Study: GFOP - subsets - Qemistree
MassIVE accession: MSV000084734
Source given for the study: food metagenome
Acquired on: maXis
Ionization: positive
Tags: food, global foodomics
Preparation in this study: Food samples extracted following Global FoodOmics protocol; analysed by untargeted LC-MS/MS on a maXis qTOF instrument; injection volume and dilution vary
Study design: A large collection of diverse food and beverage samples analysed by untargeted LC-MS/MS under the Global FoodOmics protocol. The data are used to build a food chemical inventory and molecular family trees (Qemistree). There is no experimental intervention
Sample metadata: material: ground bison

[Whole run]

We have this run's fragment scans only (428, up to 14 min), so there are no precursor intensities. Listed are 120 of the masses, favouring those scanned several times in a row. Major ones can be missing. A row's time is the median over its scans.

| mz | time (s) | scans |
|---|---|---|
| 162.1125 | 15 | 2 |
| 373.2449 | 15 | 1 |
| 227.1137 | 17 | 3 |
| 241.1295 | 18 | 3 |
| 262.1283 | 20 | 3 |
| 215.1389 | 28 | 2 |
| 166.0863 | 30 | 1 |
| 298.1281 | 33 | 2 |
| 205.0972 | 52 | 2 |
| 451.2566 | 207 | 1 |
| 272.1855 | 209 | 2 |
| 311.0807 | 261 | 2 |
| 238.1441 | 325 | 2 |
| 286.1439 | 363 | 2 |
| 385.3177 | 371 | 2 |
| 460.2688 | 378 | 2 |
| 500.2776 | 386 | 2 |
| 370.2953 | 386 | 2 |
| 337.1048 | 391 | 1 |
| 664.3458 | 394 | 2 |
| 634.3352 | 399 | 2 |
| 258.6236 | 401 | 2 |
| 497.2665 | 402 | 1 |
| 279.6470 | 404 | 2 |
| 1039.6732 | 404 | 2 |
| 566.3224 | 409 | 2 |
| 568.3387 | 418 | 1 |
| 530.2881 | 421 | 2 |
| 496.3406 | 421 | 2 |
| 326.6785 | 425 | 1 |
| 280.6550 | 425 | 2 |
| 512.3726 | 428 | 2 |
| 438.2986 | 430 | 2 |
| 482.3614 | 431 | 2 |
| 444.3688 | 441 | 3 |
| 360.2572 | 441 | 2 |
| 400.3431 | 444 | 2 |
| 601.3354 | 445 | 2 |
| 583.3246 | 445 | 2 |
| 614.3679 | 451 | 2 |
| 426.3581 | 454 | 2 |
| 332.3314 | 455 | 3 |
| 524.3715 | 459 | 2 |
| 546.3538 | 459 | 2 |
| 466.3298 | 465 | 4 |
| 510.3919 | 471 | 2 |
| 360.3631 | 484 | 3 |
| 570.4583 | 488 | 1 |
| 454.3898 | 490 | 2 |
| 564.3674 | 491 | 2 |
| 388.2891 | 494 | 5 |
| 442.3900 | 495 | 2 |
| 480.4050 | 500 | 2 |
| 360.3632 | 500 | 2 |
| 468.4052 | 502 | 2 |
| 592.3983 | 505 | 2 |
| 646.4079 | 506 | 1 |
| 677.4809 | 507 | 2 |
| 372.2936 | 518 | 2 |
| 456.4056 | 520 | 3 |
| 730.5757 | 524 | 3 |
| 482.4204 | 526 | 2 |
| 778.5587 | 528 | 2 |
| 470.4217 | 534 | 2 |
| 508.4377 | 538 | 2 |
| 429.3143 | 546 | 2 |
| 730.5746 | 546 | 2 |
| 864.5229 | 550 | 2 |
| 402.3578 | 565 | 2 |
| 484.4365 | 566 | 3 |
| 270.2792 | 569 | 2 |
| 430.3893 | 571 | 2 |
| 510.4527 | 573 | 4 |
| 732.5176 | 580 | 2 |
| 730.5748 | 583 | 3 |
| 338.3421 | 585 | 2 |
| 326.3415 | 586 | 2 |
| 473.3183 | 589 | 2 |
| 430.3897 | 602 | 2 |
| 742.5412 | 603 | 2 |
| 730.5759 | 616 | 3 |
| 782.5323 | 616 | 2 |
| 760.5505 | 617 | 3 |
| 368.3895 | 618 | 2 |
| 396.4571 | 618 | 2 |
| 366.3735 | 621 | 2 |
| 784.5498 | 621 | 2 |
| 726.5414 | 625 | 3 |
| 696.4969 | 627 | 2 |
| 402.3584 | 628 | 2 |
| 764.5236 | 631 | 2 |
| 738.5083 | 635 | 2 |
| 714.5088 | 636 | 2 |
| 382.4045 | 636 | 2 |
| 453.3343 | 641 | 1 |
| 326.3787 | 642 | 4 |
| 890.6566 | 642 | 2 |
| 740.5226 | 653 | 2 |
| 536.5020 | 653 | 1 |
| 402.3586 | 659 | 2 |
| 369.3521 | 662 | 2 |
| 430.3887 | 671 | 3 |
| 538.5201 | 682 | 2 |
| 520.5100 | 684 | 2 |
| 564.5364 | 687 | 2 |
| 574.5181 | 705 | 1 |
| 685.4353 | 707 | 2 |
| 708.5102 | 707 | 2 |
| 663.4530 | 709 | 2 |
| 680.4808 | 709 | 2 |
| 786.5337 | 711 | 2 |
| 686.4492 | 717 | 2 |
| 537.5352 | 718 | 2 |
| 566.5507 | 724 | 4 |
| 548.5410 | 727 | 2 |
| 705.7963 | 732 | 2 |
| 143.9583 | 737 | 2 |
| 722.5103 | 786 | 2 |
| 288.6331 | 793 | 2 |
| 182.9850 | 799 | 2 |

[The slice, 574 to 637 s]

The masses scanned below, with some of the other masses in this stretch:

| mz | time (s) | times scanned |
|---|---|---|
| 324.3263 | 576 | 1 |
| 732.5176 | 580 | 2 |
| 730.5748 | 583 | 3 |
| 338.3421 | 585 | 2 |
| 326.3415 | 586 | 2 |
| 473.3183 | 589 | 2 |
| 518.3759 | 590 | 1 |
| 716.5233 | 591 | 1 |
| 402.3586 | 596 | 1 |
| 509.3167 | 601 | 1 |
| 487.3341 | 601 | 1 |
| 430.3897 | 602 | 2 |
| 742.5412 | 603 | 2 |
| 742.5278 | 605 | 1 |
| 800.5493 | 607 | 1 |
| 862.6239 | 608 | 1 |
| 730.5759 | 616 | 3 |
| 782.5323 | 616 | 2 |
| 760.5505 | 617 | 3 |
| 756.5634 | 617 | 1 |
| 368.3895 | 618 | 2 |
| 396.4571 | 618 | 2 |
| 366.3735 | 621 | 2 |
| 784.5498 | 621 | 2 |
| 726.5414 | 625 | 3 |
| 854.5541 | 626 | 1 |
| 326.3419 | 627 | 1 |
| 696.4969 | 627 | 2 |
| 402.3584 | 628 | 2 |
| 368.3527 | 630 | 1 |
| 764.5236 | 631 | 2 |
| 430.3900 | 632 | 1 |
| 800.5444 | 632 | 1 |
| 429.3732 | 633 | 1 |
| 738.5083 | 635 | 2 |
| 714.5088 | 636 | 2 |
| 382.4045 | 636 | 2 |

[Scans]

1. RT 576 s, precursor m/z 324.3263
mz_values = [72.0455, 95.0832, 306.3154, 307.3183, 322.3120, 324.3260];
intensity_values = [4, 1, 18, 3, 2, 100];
Ion C21H42NO+, likely [M+H]+ of C21H41NO; structure open.
Peak assignments: 306.3154: C21H40N+ (loss of H2O); 324.3260: C21H42NO+ precursor

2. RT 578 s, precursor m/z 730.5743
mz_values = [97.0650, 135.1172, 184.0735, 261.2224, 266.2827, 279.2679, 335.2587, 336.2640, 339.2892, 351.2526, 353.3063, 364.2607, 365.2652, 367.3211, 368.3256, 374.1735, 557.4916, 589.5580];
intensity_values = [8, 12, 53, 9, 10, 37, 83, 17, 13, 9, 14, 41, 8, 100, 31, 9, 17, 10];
Composition C41H81NO7P+; not identified further.
Peak assignments: 97.0650: C6H9O+; 135.1172: C10H15+; 261.2224: C18H29O+; 279.2679: C19H35O+; 335.2587: C21H35O3+; 339.2892: C21H39O3+; 351.2526: C21H35O4+; 353.3063: C22H41O3+; 364.2607: C18H39NO4P+; 367.3211: C23H43O3+; 589.5580: C39H73O3+

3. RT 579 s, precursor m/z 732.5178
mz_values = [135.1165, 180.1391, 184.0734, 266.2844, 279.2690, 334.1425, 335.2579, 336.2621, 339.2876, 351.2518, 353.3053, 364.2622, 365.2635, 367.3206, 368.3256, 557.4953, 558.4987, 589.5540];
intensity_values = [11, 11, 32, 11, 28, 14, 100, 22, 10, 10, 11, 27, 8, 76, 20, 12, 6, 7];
Probably PS O-33:2, C39H74NO9P, as [M+H]+.
Peak assignments: 135.1165: C10H15+; 180.1391: C11H18NO+; 266.2844: C18H36N+; 279.2690: C19H35O+; 335.2579: C21H35O3+; 339.2876: C21H39O3+; 351.2518: C21H35O4+; 353.3053: C22H41O3+; 367.3206: C23H43O3+; 557.4953: C37H65O3+

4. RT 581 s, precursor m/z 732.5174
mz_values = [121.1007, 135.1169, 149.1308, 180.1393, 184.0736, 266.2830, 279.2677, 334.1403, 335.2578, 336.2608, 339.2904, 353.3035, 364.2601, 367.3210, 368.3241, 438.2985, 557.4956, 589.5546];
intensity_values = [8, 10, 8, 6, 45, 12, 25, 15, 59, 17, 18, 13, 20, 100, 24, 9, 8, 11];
Probably PS O-33:2, C39H74NO9P, as [M+H]+.
Peak assignments: 121.1007: C9H13+; 135.1169: C10H15+; 180.1393: C11H18NO+; 266.2830: C18H36N+; 279.2677: C19H35O+; 334.1403: C14H25NO6P+; 335.2578: C21H35O3+; 339.2904: C21H39O3+; 353.3035: C22H41O3+; 364.2601: C18H39NO4P+; 367.3210: C23H43O3+; 438.2985: C21H45NO6P+; 557.4956: C37H65O3+

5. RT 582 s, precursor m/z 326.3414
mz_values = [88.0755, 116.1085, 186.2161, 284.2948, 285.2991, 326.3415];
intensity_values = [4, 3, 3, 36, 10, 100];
[M+H]+ of C21H43NO; a weak lead is N-propyloctadecanamide, CCCCCCCCCCCCCCCCCC(=O)NCCC or something close to it.
Peak assignments: 88.0755: C4H10NO+; 284.2948: C18H38NO+ (loss of C3H6); 326.3415: C21H44NO+ precursor
Structure candidates for C21H43NO [M+H]+, most likely first: N-propyloctadecanamide, CCCCCCCCCCCCCCCCCC(=O)NCCC, p=0.40; none of these, p=0.60

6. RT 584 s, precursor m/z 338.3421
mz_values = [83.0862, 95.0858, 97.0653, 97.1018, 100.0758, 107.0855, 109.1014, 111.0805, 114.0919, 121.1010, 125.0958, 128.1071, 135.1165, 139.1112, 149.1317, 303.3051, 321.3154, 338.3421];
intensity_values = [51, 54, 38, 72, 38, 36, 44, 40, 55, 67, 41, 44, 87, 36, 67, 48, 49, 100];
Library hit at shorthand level: FA 22:1 amide | C22H43NO | [M+H]+. Double-bond position and branching are not determined.
Peak assignments: 83.0862: C6H11+; 95.0858: C7H11+; 97.0653: C6H9O+; 97.1018: C7H13+; 100.0758: C5H10NO+; 107.0855: C8H11+; 109.1014: C8H13+; 111.0805: C7H11O+; 114.0919: C6H12NO+; 121.1010: C9H13+; 125.0958: C8H13O+; 128.1071: C7H14NO+; 135.1165: C10H15+; 139.1112: C9H15O+; 149.1317: C11H17+; 303.3051: C22H39+ (loss of H2O + NH3); 321.3154: C22H41O+ (loss of NH3); 338.3421: C22H44NO+ precursor

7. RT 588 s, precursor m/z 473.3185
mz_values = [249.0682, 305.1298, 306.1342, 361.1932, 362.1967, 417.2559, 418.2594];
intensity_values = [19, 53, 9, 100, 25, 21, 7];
Ion C29H46O3P+, likely [M+H]+ of C29H45O3P; structure open. Likely class: Benzene and substituted derivatives.
Peak assignments: 249.0682: C13H14O3P+; 305.1298: C17H22O3P+; 361.1932: C21H30O3P+; 417.2559: C25H38O3P+ (loss of C4H8)
Structure candidates for C29H45O3P [M+H]+, most likely first: CC(C)(C)c1ccc(OP(C)(=O)Oc2ccc(C(C)(C)C)cc2C(C)(C)C)c(C(C)(C)C)c1, p=0.25; bis(2,4-ditert-butylphenyl) methyl phosphite, COP(Oc1ccc(C(C)(C)C)cc1C(C)(C)C)Oc1ccc(C(C)(C)C)cc1C(C)(C)C, p=0.14; Cc1cc(C(C)(C)C)c(OP(O)Oc2ccc(C(C)(C)C)cc2C(C)(C)C)c(C(C)(C)C)c1, p=0.11; none of these, p=0.50

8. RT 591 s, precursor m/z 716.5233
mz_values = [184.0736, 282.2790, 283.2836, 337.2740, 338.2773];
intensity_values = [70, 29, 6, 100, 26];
Composition C39H75NO8P+; not identified further.
Peak assignments: 282.2790: C18H36NO+; 337.2740: C21H37O3+

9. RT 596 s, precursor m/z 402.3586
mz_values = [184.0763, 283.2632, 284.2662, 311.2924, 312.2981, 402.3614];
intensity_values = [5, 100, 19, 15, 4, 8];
Candidate ion formulas, none certain: C23H48NO4+, score 0.58.

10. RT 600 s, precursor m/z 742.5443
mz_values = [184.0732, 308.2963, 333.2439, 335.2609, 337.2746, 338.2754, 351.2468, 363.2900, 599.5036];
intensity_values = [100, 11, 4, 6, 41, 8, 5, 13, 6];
Ion C41H77NO8P+, likely [M+H]+ of C41H76NO8P; structure open.
Peak assignments: 308.2963: C20H38NO+; 333.2439: C21H33O3+; 337.2746: C21H37O3+; 363.2900: C23H39O3+; 599.5036: C39H67O4+

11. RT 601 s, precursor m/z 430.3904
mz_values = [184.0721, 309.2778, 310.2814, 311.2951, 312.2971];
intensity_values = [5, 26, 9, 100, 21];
Candidate ion formulas, none certain: C25H52NO4+, score 0.41.

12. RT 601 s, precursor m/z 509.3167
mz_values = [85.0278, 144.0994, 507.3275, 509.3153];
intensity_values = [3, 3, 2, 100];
Composition C30H47NaO3P+; not identified further. Another ion of the same compound would help confirm this.

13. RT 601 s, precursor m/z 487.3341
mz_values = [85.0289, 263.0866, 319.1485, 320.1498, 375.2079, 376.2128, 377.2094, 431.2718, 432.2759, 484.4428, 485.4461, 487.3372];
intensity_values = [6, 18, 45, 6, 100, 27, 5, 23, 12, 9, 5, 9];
Precursor loses C4H8 to 431.2718. By mass alone: 85.0289 C4H5O2+.

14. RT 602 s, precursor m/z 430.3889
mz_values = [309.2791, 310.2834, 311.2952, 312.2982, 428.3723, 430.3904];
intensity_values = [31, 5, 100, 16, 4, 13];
Candidate ion formulas, none certain: C25H52NO4+, score 0.47.

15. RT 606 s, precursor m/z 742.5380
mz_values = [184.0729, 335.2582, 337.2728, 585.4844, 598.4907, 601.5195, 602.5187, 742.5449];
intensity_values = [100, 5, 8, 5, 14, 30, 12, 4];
Composition C41H77NO8P+; not identified further. Likely class: Glycerophospholipids.
Peak assignments: 335.2582: C21H35O3+; 337.2728: C21H37O3+; 601.5195: C39H69O4+; 742.5449: C41H77NO8P+ precursor

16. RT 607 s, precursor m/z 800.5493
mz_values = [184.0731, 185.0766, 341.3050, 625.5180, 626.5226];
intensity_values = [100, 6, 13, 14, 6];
Ion formula probably C43H79NO10P+.
Peak assignments: 341.3050: C21H41O3+

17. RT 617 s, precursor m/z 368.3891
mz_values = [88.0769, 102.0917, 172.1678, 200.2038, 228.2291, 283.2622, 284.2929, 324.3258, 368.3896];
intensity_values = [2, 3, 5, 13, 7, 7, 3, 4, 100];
Ion C24H50NO+, likely [M+H]+ of C24H49NO; structure open.

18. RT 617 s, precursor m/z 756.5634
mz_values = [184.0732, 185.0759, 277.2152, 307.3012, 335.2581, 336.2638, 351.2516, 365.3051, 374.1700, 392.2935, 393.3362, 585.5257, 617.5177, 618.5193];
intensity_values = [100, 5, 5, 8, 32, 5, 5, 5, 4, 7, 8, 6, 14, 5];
A weak lead: SM 36:5;O3, C41H75N2O7P, [M+NH4]+.
Peak assignments: 307.3012: C21H39O+; 335.2581: C21H35O3+; 365.3051: C23H41O3+; 393.3362: C25H45O3+

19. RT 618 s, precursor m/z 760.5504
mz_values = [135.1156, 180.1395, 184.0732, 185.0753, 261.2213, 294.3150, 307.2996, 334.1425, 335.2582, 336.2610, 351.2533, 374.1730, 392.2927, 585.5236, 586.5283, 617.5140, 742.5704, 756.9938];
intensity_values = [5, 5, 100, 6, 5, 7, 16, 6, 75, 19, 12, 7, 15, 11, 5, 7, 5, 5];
A weak lead: PS O-35:2, C41H78NO9P, [M+H]+. This scan alone may not settle the call.
Peak assignments: 261.2213: C18H29O+; 294.3150: C20H40N+; 307.2996: C21H39O+; 335.2582: C21H35O3+; 351.2533: C21H35O4+; 585.5236: C39H69O3+; 617.5140: C39H69O5+

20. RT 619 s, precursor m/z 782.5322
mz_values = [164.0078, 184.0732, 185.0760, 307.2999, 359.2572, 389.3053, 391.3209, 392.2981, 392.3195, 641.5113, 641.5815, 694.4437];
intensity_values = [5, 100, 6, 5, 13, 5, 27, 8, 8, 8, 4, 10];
Elutes with scan 19, and the two masses fit one molecule, C41H78NO9P, as [M+H]+ there and [M+Na]+ here. From this scan alone: Ion formula probably C43H77NO9P+. Likely class: Glycerophospholipids.
Peak assignments: 307.2999: C21H39O+; 359.2572: C23H35O3+; 389.3053: C25H41O3+; 391.3209: C25H43O3+; 694.4437: C38H65NO8P+ (loss of C5H12O)

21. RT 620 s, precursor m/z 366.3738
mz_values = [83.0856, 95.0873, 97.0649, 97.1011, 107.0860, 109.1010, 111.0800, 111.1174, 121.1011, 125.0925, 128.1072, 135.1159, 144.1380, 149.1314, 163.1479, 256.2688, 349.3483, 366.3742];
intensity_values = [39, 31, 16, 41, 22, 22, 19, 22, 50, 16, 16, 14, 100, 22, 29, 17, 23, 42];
Composition C24H48NO+; not identified further.
Peak assignments: 83.0856: C6H11+; 97.0649: C6H9O+; 97.1011: C7H13+; 107.0860: C8H11+; 109.1010: C8H13+; 111.0800: C7H11O+; 111.1174: C8H15+; 121.1011: C9H13+; 128.1072: C7H14NO+; 135.1159: C10H15+; 144.1380: C8H18NO+; 163.1479: C12H19+; 349.3483: C24H45O+ (loss of NH3); 366.3742: C24H48NO+ precursor

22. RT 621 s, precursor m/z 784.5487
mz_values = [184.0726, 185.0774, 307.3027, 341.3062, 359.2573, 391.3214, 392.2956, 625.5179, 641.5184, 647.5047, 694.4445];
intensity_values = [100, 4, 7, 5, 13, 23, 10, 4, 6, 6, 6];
Ion formula probably C43H79NO9P+.
Peak assignments: 341.3062: C21H41O3+; 359.2573: C23H35O3+; 391.3214: C25H43O3+; 392.2956: C27H38NO+

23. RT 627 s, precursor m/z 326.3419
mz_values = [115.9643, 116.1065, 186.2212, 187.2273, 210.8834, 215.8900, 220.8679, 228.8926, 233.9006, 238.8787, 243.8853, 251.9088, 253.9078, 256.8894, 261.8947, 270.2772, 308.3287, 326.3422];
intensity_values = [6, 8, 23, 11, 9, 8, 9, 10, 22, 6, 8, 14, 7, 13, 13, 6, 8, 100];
Ion formula probably C21H44NO+.

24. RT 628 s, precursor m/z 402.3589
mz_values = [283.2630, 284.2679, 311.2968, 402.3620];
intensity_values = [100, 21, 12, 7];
Precursor loses C3H9NO2 to 311.2968. Candidate ion formulas, none certain: C23H48NO4+, score 0.52.

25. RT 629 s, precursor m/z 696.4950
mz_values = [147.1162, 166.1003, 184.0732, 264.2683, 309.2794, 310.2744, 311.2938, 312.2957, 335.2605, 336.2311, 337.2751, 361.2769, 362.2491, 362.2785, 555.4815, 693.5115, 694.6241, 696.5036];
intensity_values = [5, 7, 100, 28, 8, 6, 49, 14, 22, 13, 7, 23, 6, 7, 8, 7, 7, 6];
Ion formula probably C39H71NO7P+.
Peak assignments: 147.1162: C11H15+; 264.2683: C18H34N+; 309.2794: C20H37O2+; 310.2744: C19H36NO2+; 311.2938: C20H39O2+; 335.2605: C24H33N+•; 337.2751: C21H37O3+; 361.2769: C26H35N+•; 362.2491: C25H32NO+; 696.5036: C39H71NO7P+ precursor

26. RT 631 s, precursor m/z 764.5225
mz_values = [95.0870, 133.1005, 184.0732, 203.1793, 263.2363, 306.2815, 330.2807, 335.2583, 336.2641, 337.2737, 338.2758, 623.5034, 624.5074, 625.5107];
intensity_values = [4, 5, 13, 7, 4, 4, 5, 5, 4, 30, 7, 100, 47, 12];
Composition C43H75NO8P+; not identified further.
Peak assignments: 133.1005: C10H13+; 203.1793: C15H23+; 263.2363: C18H31O+; 330.2807: C22H36NO+; 335.2583: C21H35O3+; 337.2737: C21H37O3+; 623.5034: C41H67O4+

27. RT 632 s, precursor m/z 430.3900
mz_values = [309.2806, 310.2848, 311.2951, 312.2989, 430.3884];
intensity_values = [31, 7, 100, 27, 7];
Candidate ion formulas, none certain: C25H52NO4+, score 0.52.

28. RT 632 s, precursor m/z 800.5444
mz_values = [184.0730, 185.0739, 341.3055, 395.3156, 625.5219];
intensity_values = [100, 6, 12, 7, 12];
Ion formula probably C43H79NO10P+.
Peak assignments: 341.3055: C21H41O3+; 395.3156: C24H43O4+; 625.5219: C41H69O4+

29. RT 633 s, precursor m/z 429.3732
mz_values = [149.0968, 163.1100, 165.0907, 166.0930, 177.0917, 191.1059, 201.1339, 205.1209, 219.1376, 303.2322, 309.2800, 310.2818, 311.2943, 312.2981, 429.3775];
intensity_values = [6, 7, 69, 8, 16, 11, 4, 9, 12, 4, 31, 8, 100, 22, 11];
Composition C29H49O2+; not identified further. This scan alone may not settle the call.
Peak assignments: 149.0968: C10H13O+; 165.0907: C10H13O2+; 177.0917: C11H13O2+; 191.1059: C12H15O2+; 219.1376: C14H19O2+; 303.2322: C20H31O2+; 309.2800: C20H37O2+; 311.2943: C20H39O2+; 429.3775: C29H49O2+ precursor

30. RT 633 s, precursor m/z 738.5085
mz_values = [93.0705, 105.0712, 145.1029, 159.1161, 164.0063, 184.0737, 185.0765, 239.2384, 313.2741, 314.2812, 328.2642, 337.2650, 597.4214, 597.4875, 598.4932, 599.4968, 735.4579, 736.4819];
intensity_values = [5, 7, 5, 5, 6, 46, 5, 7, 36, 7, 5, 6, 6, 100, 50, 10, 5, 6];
Composition C41H73NO8P+; not identified further.
Peak assignments: 93.0705: C7H9+; 159.1161: C12H15+; 313.2741: C19H37O3+; 328.2642: C22H34NO+; 597.4875: C39H65O4+; 598.4932: C35H69NO4P+

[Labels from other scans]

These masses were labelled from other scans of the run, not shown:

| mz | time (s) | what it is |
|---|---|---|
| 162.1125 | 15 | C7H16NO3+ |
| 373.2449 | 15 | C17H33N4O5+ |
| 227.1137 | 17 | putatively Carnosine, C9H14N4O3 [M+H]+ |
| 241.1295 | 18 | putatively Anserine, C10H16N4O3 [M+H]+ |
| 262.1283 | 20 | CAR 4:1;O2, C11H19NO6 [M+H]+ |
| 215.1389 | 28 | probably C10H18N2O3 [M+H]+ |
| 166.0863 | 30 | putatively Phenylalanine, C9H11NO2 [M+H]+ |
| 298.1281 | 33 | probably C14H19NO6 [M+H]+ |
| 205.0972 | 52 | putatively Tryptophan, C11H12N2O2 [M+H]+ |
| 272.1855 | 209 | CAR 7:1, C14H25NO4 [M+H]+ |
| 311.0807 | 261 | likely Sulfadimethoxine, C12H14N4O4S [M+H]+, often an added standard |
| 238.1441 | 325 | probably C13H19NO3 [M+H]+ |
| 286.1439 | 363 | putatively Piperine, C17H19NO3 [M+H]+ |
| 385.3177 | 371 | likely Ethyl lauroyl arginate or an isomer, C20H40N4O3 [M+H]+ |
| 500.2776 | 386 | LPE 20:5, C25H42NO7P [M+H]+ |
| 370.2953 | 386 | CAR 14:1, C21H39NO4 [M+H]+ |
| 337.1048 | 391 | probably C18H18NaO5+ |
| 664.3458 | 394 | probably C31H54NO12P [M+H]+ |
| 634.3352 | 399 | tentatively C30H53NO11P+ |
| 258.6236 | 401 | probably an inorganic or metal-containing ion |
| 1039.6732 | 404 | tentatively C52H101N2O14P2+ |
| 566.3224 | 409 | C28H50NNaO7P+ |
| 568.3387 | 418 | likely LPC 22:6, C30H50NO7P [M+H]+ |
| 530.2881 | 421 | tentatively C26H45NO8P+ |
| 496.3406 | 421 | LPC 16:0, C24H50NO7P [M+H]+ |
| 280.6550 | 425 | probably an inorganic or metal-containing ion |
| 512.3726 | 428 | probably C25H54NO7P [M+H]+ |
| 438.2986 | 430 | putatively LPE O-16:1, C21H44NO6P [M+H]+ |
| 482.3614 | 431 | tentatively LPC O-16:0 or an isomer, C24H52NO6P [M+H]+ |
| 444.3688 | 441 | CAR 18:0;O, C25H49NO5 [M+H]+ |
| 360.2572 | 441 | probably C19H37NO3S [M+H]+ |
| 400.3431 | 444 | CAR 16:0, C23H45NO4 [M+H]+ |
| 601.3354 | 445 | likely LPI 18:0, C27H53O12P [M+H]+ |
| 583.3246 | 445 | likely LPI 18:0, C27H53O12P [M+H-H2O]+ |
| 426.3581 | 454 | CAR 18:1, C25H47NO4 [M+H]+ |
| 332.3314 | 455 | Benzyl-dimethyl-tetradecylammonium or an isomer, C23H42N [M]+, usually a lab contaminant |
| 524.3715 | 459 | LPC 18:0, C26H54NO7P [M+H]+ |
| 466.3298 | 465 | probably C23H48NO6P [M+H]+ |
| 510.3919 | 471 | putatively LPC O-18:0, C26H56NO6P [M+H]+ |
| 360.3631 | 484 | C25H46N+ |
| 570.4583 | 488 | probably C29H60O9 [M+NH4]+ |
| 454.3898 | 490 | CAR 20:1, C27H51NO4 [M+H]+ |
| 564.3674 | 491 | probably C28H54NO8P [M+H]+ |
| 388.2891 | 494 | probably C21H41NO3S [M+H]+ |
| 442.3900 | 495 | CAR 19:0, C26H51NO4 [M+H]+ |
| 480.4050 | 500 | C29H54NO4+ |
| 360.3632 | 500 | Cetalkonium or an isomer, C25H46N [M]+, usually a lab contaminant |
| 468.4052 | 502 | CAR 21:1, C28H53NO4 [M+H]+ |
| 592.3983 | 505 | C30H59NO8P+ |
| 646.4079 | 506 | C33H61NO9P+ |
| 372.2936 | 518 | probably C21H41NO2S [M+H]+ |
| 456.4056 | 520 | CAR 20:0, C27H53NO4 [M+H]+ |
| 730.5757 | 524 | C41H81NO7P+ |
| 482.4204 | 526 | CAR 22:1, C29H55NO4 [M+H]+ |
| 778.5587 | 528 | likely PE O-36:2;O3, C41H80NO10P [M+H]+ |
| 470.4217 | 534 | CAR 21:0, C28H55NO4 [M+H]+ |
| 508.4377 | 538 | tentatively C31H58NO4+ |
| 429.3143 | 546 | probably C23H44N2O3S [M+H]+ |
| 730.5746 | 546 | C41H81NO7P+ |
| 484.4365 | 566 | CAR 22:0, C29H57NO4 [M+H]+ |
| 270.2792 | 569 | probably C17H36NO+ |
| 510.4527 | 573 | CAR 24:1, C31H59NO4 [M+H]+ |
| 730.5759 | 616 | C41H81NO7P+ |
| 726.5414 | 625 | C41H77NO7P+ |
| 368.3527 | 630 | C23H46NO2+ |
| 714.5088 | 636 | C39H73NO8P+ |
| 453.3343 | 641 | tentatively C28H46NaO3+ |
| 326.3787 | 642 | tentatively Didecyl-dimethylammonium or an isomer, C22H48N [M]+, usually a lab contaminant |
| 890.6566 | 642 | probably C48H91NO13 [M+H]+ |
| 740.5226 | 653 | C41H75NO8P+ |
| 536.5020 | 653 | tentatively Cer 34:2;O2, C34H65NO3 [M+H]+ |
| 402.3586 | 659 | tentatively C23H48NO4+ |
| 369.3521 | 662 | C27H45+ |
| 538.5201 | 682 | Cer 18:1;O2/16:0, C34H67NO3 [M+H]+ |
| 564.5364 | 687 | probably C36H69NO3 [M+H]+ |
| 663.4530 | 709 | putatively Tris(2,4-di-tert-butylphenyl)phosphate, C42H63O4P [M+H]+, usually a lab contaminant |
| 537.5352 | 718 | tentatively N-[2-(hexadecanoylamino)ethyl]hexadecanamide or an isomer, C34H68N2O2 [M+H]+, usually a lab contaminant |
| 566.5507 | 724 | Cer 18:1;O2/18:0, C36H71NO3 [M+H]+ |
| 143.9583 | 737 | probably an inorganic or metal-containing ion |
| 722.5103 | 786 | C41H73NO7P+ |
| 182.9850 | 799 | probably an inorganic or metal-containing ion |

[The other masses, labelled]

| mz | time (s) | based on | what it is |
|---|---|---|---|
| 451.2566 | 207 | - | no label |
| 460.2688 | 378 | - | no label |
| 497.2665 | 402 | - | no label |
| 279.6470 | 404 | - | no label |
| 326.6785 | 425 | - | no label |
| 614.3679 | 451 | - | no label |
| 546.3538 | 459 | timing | probably [M+Na]+ of the molecule that gives 524.3715 (LPC 18:0) |
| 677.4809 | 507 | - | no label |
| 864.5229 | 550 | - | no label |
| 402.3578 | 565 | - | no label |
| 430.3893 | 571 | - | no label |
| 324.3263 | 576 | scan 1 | probably C21H41NO [M+H]+ |
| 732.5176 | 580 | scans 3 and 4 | likely PS O-33:2, C39H74NO9P [M+H]+ |
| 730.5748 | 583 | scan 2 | C41H81NO7P+ |
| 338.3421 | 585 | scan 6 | putatively FA 22:1 amide, C22H43NO [M+H]+, usually a lab contaminant |
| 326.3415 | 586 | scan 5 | tentatively N-propyloctadecanamide or an isomer, C21H43NO [M+H]+ |
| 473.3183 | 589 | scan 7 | probably C29H45O3P [M+H]+ |
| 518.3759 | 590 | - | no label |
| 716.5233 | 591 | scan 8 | C39H75NO8P+ |
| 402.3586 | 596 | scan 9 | no label |
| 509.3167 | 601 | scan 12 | probably C30H47NaO3P+ |
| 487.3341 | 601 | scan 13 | no label |
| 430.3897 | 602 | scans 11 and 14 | no label |
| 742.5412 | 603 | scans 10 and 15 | probably C41H76NO8P [M+H]+ |
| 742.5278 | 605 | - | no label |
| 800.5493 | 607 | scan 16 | tentatively C43H79NO10P+ |
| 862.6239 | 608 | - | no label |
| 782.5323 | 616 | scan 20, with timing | tentatively C43H77NO9P+, though it may just be [M+Na]+ of the molecule that gives 760.5505 (tentatively PS O-35:2) |
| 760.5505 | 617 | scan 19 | tentatively PS O-35:2, C41H78NO9P [M+H]+ |
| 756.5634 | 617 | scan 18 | tentatively SM 36:5;O3, C41H75N2O7P [M+NH4]+ |
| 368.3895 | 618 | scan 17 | probably C24H49NO [M+H]+ |
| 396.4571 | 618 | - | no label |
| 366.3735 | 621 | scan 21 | C24H48NO+ |
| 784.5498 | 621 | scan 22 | tentatively C43H79NO9P+ |
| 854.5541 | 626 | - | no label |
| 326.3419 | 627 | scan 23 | tentatively C21H44NO+ |
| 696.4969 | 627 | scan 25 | tentatively C39H71NO7P+ |
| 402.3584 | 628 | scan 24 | no label |
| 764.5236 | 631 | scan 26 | C43H75NO8P+ |
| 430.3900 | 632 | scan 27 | no label |
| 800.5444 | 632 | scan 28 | tentatively C43H79NO10P+ |
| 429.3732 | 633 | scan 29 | probably C29H49O2+ |
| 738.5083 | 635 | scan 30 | C41H73NO8P+ |
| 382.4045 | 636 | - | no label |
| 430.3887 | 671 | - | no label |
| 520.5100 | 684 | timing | probably [M+H-H2O]+ of the molecule that gives 538.5201 (Cer 18:1;O2/16:0) |
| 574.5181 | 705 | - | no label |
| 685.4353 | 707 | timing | probably [M+Na]+ of the molecule that gives 663.4530 (putatively Tris(2,4-di-tert-butylphenyl)phosphate), usually a lab contaminant |
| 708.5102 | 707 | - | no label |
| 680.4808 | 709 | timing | probably [M+NH4]+ of the molecule that gives 663.4530 (putatively Tris(2,4-di-tert-butylphenyl)phosphate), usually a lab contaminant |
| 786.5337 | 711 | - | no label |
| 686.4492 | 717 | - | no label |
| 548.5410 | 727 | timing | probably [M+H-H2O]+ of the molecule that gives 566.5507 (Cer 18:1;O2/18:0) |
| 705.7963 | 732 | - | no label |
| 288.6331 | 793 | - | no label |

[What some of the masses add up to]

- At 459 s, 2 masses probably come from one molecule, LPC 18:0 (C26H54NO7P): 524.3715 [M+H]+ and 546.3538 [M+Na]+.
- At 682 s, 2 masses probably come from one molecule, Cer 18:1;O2/16:0 (C34H67NO3): 538.5201 [M+H]+ and 520.5100 [M+H-H2O]+.
- At 709 s, 3 masses probably come from one molecule, putatively Tris(2,4-di-tert-butylphenyl)phosphate (C42H63O4P), usually a lab contaminant: 663.4530 [M+H]+, 685.4353 [M+Na]+ and 680.4808 [M+NH4]+.
- At 724 s, 2 masses probably come from one molecule, Cer 18:1;O2/18:0 (C36H71NO3): 566.5507 [M+H]+ and 548.5410 [M+H-H2O]+.